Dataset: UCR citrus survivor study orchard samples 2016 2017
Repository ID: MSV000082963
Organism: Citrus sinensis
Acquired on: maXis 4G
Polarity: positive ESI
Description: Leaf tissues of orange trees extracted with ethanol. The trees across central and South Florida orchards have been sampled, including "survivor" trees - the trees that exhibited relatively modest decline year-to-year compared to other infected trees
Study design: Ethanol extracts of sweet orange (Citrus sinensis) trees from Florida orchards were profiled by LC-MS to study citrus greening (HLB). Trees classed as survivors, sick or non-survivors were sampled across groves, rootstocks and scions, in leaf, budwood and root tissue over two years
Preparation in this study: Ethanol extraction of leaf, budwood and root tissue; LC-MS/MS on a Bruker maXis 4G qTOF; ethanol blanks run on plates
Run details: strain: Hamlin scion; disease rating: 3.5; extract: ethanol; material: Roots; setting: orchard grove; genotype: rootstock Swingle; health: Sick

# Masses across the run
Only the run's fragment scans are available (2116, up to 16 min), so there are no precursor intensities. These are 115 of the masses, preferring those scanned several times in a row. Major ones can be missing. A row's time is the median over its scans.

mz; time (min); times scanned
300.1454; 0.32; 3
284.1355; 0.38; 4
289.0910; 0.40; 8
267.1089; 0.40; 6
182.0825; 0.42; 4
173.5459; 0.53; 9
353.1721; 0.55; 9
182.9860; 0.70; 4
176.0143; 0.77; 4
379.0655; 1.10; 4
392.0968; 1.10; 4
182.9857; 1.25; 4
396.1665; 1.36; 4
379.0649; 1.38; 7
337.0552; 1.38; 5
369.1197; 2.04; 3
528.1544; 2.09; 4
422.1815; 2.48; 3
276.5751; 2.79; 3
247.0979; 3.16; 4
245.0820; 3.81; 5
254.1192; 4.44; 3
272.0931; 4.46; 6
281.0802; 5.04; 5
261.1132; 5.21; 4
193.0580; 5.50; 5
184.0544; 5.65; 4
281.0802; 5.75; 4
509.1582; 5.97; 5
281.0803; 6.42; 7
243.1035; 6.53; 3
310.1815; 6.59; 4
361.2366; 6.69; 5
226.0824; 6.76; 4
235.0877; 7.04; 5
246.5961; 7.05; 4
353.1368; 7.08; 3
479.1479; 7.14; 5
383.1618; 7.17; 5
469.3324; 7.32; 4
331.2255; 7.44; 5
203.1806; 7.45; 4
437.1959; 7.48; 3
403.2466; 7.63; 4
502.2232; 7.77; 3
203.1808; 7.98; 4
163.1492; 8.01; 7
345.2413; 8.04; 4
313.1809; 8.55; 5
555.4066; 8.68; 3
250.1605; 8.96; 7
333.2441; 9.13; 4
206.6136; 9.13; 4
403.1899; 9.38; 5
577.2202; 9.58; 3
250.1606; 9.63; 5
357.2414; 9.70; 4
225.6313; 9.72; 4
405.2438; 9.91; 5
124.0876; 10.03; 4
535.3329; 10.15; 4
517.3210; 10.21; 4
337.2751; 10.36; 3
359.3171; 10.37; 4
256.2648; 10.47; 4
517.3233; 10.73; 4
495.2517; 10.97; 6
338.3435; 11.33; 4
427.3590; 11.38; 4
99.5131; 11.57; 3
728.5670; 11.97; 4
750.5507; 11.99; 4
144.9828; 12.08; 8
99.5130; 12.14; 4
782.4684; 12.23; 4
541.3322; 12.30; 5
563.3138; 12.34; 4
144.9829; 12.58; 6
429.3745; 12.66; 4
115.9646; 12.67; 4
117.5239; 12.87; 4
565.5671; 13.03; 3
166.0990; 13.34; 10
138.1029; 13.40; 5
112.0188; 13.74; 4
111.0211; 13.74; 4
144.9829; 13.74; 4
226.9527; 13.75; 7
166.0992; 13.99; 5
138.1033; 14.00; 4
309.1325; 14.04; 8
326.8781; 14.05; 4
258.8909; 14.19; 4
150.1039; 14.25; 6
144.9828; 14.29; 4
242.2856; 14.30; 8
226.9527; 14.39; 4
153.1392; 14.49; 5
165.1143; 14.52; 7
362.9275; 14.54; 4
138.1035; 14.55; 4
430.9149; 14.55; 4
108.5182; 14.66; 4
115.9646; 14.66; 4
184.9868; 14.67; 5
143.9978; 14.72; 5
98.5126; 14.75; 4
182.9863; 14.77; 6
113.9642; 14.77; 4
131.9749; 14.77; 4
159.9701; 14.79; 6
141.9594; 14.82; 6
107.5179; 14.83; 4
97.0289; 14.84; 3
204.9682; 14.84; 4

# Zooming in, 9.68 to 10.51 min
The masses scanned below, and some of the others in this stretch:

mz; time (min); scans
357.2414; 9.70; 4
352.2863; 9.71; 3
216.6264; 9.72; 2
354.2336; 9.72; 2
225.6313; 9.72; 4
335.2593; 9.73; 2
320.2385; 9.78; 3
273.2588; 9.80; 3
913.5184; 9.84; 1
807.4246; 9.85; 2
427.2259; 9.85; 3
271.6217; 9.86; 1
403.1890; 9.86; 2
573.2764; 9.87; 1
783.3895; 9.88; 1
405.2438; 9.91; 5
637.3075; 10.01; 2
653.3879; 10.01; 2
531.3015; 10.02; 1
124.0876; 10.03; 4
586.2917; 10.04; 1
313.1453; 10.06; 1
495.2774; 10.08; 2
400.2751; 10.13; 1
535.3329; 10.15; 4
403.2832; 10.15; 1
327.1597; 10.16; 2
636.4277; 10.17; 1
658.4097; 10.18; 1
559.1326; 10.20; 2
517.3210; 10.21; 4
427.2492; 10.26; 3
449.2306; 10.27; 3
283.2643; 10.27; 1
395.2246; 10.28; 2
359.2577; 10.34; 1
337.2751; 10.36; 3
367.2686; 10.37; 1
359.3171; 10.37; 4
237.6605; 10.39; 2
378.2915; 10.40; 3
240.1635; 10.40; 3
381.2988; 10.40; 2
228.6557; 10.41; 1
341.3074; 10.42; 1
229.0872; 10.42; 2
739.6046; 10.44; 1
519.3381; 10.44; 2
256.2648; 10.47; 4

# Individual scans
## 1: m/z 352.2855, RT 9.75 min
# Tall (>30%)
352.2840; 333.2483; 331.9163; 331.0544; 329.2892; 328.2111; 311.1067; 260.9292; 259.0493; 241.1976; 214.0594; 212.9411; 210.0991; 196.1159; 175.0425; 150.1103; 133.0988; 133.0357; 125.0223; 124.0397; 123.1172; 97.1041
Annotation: The ion is C21H38NO3+. This scan alone may not settle the call. Much of the strong signal is not assigned to this ion.

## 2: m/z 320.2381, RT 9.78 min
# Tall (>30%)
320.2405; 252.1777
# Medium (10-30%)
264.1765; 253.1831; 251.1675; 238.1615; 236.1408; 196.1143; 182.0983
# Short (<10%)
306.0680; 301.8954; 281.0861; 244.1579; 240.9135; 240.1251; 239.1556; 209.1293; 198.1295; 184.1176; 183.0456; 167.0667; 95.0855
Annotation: Best ion formula, uncertain: C23H30N+. (p = 0.62).
Structure candidates for C23H29N [M+H]+, most likely first: 2,6-bis(4-methylpent-3-enyl)-4-phenylpyridine, CC(C)=CCCc1cc(-c2ccccc2)cc(CCC=C(C)C)n1: 0.20 | something else: 0.80
Peak formulas, by exact mass: 95.0855 = C7H11+ | 182.0983 = C13H12N+ (C10H18 lost) | 196.1143 = C14H14N+ (C9H16 lost) | 198.1295 = C14H16N+ (C9H14 lost) | 238.1615 = C17H20N+ (C6H10 lost) | 252.1777 = C18H22N+ (C5H8 lost) | 264.1765 = C19H22N+ (C4H8 lost) | 320.2405 = C23H30N+ (precursor)

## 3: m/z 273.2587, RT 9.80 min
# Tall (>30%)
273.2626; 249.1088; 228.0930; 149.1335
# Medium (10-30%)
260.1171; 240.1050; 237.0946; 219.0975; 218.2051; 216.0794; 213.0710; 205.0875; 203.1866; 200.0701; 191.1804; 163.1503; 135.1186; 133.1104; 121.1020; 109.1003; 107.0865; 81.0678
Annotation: Fragments with one fitting formula: 163.1503 C12H19+, 149.1335 C11H17+, 135.1186 C10H15+, 121.1020 C9H13+, 107.0865 C8H11+. Formula: undetermined. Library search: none.

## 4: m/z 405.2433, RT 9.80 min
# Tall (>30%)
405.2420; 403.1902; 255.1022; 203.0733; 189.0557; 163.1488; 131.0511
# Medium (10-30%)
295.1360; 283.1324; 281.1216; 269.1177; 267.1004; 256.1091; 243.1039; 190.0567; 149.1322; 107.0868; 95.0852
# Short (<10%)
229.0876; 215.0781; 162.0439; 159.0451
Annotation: Fragments with one fitting formula: 163.1488 C12H19+, 107.0868 C8H11+. Formula: undetermined. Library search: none.

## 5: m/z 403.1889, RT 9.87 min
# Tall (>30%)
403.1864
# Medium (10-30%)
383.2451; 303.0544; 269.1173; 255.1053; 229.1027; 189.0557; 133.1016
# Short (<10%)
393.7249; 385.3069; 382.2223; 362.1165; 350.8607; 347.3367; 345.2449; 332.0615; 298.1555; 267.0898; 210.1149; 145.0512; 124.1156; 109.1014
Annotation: Best ion formula, uncertain: C24H28NaO4+. This ion alone may not settle the call.

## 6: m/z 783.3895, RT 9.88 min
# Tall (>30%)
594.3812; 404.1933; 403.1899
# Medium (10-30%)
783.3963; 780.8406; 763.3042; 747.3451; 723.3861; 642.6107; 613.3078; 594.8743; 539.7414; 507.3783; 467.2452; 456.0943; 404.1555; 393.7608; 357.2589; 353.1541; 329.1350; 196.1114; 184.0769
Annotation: Best ion formula, uncertain: C48H56NaO8+. This scan alone may not settle the call. (p = 0.77).
Peak formulas, by exact mass: 613.3078 = C45H41O2+ | 783.3963 = C48H56NaO8+ (precursor)

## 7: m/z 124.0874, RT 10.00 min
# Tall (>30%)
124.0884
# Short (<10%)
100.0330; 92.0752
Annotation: Best ion formula, uncertain: C6H10N3+. This scan alone may not settle the call.

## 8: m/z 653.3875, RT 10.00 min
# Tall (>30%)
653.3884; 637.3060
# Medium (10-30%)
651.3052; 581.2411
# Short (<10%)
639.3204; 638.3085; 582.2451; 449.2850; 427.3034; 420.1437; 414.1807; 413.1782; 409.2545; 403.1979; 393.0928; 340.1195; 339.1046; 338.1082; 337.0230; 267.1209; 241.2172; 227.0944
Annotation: The ion is C33H58NaO11+. This scan alone may not settle the call.

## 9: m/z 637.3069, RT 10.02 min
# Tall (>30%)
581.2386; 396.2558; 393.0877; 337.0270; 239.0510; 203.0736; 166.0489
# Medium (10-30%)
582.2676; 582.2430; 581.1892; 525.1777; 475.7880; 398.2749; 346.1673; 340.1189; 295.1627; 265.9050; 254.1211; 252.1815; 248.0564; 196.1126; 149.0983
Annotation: Best ion formula, uncertain: C23H46N6NaO13+. This scan alone may not settle the call. (p = 0.69).
Structure candidates for C23H46N6O13 [M+Na]+, most likely first: Neomycin, NCC1OC(OC2C(CO)OC(OC3C(O)C(N)CC(N)C3OC3OC(CN)C(O)C(O)C3N)C2O)C(N)C(O)C1O: 0.16 | something else: 0.84
Peak formulas, by exact mass: 166.0489 = C6H9NNaO3+ | 196.1126 = C14H14N+ | 254.1211 = C16H16NO2+ | 525.1777 = C15H30N6NaO13+ (C8H16 lost) | 581.2386 = C19H38N6NaO13+ (C4H8 lost)

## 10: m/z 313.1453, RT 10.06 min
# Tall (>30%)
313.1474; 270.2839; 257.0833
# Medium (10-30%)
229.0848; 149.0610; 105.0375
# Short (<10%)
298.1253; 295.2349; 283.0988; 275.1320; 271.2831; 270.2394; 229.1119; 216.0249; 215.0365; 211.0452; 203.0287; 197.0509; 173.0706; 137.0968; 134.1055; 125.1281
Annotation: The ion is C19H21O4+. This scan alone may not settle the call.

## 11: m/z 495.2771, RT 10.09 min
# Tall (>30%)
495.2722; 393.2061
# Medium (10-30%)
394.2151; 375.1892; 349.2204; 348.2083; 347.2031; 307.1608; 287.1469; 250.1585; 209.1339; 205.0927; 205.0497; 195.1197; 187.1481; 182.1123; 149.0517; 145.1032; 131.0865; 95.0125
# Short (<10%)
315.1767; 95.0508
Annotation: Best ion formula, uncertain: C30H39O6+. This scan alone may not settle the call. (p = 0.72).
Peak formulas, by exact mass: 95.0125 = C5H3O2+ | 95.0508 = C6H7O+ | 131.0865 = C10H11+ | 145.1032 = C11H13+ | 187.1481 = C14H19+ | 205.0497 = C11H9O4+ | 209.1339 = C16H17+ | 287.1469 = C21H19O+ | 315.1767 = C23H23O+ (C7H16O5 lost) | 347.2031 = C24H27O2+ (C6H12O4 lost) | 349.2204 = C24H29O2+ (C6H10O4 lost) | 393.2061 = C25H29O4+ (C5H10O2 lost) | 495.2722 = C30H39O6+ (precursor)

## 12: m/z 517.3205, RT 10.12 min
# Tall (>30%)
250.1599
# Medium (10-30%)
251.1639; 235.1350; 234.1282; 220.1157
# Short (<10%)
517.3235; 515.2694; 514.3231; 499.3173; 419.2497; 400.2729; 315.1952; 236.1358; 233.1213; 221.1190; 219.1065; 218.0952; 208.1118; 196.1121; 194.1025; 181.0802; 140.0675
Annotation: C36H41N2O+; most likely C36H40N2O as [M+H]+. No structure assigned. (p = 0.74).
Peak formulas, by exact mass: 196.1121 = C14H14N+ | 234.1282 = C17H16N+ | 250.1599 = C18H20N+ | 499.3173 = C36H39N2+ (H2O lost)

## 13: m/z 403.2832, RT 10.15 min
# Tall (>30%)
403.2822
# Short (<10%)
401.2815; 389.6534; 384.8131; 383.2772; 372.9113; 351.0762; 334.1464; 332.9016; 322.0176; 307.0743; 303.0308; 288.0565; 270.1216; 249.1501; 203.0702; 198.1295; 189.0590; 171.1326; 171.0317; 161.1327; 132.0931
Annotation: Best ion formula, uncertain: C23H40NaO4+. This ion alone may not settle the call.

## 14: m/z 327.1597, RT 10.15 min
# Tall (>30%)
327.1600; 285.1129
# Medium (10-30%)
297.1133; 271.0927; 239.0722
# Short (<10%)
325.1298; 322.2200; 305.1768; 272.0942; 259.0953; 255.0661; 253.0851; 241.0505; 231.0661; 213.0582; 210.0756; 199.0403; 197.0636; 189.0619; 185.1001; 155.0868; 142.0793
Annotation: C20H23O4+; most likely C20H22O4 as [M+H]+. No structure assigned. (p = 0.73).
Structure candidates for C20H22O4 [M+H]+, most likely first: Dentatin, C=CC(C)(C)c1c2c(c(OC)c3ccc(=O)oc13)C=CC(C)(C)O2: 0.24 | C=CC(C)(C)c1c(OC)c2c(c3ccc(=O)oc13)OC(C)(C)C=C2: 0.06 | something else: 0.70
Peak formulas, by exact mass: 155.0868 = C12H11+ (C8H12O4 lost) | 199.0403 = C12H7O3+ (C8H16O lost) | 231.0661 = C13H11O4+ (C7H12 lost) | 239.0722 = C15H11O3+ (C5H12O lost) | 241.0505 = C14H9O4+ (C6H14 lost) | 253.0851 = C16H13O3+ (C4H10O lost) | 255.0661 = C15H11O4+ (C5H12 lost) | 285.1129 = C17H17O4+ (C3H6 lost) | 297.1133 = C18H17O4+ (C2H6 lost) | 327.1600 = C20H23O4+ (precursor)

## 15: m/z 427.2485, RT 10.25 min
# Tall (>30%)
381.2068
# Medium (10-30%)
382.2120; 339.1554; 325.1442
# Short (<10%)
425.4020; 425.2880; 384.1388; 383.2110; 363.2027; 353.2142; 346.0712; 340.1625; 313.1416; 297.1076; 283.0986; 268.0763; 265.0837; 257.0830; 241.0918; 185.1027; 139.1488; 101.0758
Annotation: Best ion formula, uncertain: C26H35O5+. This scan alone may not settle the call. (p = 0.76).
Peak formulas, by exact mass: 257.0830 = C15H13O4+ (C11H22O lost) | 283.0986 = C17H15O4+ (C9H20O lost) | 325.1442 = C20H21O4+ (C6H14O lost) | 381.2068 = C24H29O4+ (C2H6O lost)

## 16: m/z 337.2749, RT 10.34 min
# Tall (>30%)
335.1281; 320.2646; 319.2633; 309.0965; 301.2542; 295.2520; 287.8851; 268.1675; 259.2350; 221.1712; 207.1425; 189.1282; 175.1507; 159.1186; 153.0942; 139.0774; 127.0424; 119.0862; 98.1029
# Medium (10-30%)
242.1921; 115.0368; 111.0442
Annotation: Best ion formula, uncertain: C21H37O3+.

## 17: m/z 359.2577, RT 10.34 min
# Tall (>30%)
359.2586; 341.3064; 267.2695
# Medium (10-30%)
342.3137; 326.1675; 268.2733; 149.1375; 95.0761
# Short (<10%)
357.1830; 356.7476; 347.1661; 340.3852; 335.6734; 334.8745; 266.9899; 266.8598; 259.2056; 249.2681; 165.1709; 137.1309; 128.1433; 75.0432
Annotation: Best ion formula, uncertain: C21H36NaO3+. This ion alone may not settle the call.

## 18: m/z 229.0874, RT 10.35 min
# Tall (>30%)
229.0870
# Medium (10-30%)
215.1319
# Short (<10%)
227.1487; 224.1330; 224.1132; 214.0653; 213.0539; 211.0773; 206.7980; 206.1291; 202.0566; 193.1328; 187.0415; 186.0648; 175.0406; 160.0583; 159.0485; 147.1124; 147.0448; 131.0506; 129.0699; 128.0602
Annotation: Best ion formula, uncertain: C14H13O3+.

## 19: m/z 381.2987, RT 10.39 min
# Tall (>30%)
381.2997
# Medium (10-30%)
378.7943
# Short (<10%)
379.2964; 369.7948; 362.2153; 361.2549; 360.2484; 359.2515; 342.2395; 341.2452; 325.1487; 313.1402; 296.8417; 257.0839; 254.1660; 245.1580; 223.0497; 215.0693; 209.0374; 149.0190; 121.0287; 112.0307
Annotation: Best ion formula, uncertain: C21H42NaO4+. This ion alone may not settle the call.

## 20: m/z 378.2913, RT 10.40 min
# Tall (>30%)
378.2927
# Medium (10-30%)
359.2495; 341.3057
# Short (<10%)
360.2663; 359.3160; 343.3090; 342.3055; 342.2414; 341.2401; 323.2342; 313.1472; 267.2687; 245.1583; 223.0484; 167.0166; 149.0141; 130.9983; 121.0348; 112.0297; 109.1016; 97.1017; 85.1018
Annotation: Fragments with one fitting formula: 109.1016 C8H13+, 97.1017 C7H13+, 85.1018 C6H13+. Formula: undetermined. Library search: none.

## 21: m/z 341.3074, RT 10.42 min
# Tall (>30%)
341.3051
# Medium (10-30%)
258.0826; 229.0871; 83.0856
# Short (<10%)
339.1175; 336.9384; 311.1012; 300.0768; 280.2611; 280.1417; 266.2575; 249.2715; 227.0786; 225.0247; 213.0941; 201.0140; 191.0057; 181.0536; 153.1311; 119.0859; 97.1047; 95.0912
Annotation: Best ion formula, uncertain: C21H41O3+. This scan alone may not settle the call.

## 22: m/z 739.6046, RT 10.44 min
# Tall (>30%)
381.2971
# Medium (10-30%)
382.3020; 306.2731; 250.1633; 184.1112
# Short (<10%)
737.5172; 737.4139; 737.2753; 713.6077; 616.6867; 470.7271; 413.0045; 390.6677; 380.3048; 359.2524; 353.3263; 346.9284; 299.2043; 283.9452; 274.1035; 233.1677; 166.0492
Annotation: The ion is C42H84NaO8+. This scan alone may not settle the call. (p = 0.94).
Peak formulas, by exact mass: 299.2043 = C20H27O2+ | 381.2971 = C21H42NaO4+

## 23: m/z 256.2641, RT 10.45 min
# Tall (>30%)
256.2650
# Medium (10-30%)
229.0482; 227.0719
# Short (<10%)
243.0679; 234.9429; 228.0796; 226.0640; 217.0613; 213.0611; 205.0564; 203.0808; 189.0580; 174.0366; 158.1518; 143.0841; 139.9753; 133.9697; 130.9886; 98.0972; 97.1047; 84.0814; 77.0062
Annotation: Best ion formula, uncertain: C16H34NO+. This scan alone may not settle the call.

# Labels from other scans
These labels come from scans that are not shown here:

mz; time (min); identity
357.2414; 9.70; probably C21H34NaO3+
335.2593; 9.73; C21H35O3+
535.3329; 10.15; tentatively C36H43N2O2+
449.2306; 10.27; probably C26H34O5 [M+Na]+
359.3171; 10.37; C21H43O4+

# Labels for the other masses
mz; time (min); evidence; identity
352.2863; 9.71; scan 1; probably C21H38NO3+ (the spectrum may be mixed)
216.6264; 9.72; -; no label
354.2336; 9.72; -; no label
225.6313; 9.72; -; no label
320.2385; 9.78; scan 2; tentatively C23H30N+
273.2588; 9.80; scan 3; no label
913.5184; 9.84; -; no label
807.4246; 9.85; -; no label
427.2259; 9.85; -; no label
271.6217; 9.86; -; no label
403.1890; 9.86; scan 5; tentatively C24H28NaO4+
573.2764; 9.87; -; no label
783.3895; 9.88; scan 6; tentatively C48H56NaO8+
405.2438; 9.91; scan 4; no label
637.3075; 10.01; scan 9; tentatively C23H46N6NaO13+
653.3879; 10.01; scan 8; probably C33H58NaO11+
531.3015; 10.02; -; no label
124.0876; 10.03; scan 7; tentatively C6H10N3+
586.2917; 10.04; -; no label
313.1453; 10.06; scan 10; probably C19H21O4+
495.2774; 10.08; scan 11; tentatively C30H39O6+
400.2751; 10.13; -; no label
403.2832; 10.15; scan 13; tentatively C23H40NaO4+
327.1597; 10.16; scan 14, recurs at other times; probably C20H22O4 [M+H]+ (perhaps background, or a peak's tail)
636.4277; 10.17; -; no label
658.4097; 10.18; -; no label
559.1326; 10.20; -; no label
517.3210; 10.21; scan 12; probably C36H40N2O [M+H]+
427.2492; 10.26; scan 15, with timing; probably [M+H]+ of the molecule that gives 449.2306 (C26H34O5)
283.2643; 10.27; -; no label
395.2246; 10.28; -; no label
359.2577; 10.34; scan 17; tentatively C21H36NaO3+
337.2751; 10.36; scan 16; tentatively C21H37O3+
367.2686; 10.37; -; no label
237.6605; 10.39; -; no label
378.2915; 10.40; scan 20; no label
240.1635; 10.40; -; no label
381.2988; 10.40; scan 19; tentatively C21H42NaO4+
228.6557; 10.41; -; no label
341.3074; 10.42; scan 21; tentatively C21H41O3+
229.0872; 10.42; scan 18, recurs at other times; tentatively C14H13O3+ (perhaps background, or a peak's tail)
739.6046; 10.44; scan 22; probably C42H84NaO8+
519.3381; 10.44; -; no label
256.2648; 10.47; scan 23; tentatively C16H34NO+

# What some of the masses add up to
- At 10.27 min, 2 masses probably come from one molecule, C26H34O5: 449.2306 [M+Na]+ and 427.2492 [M+H]+.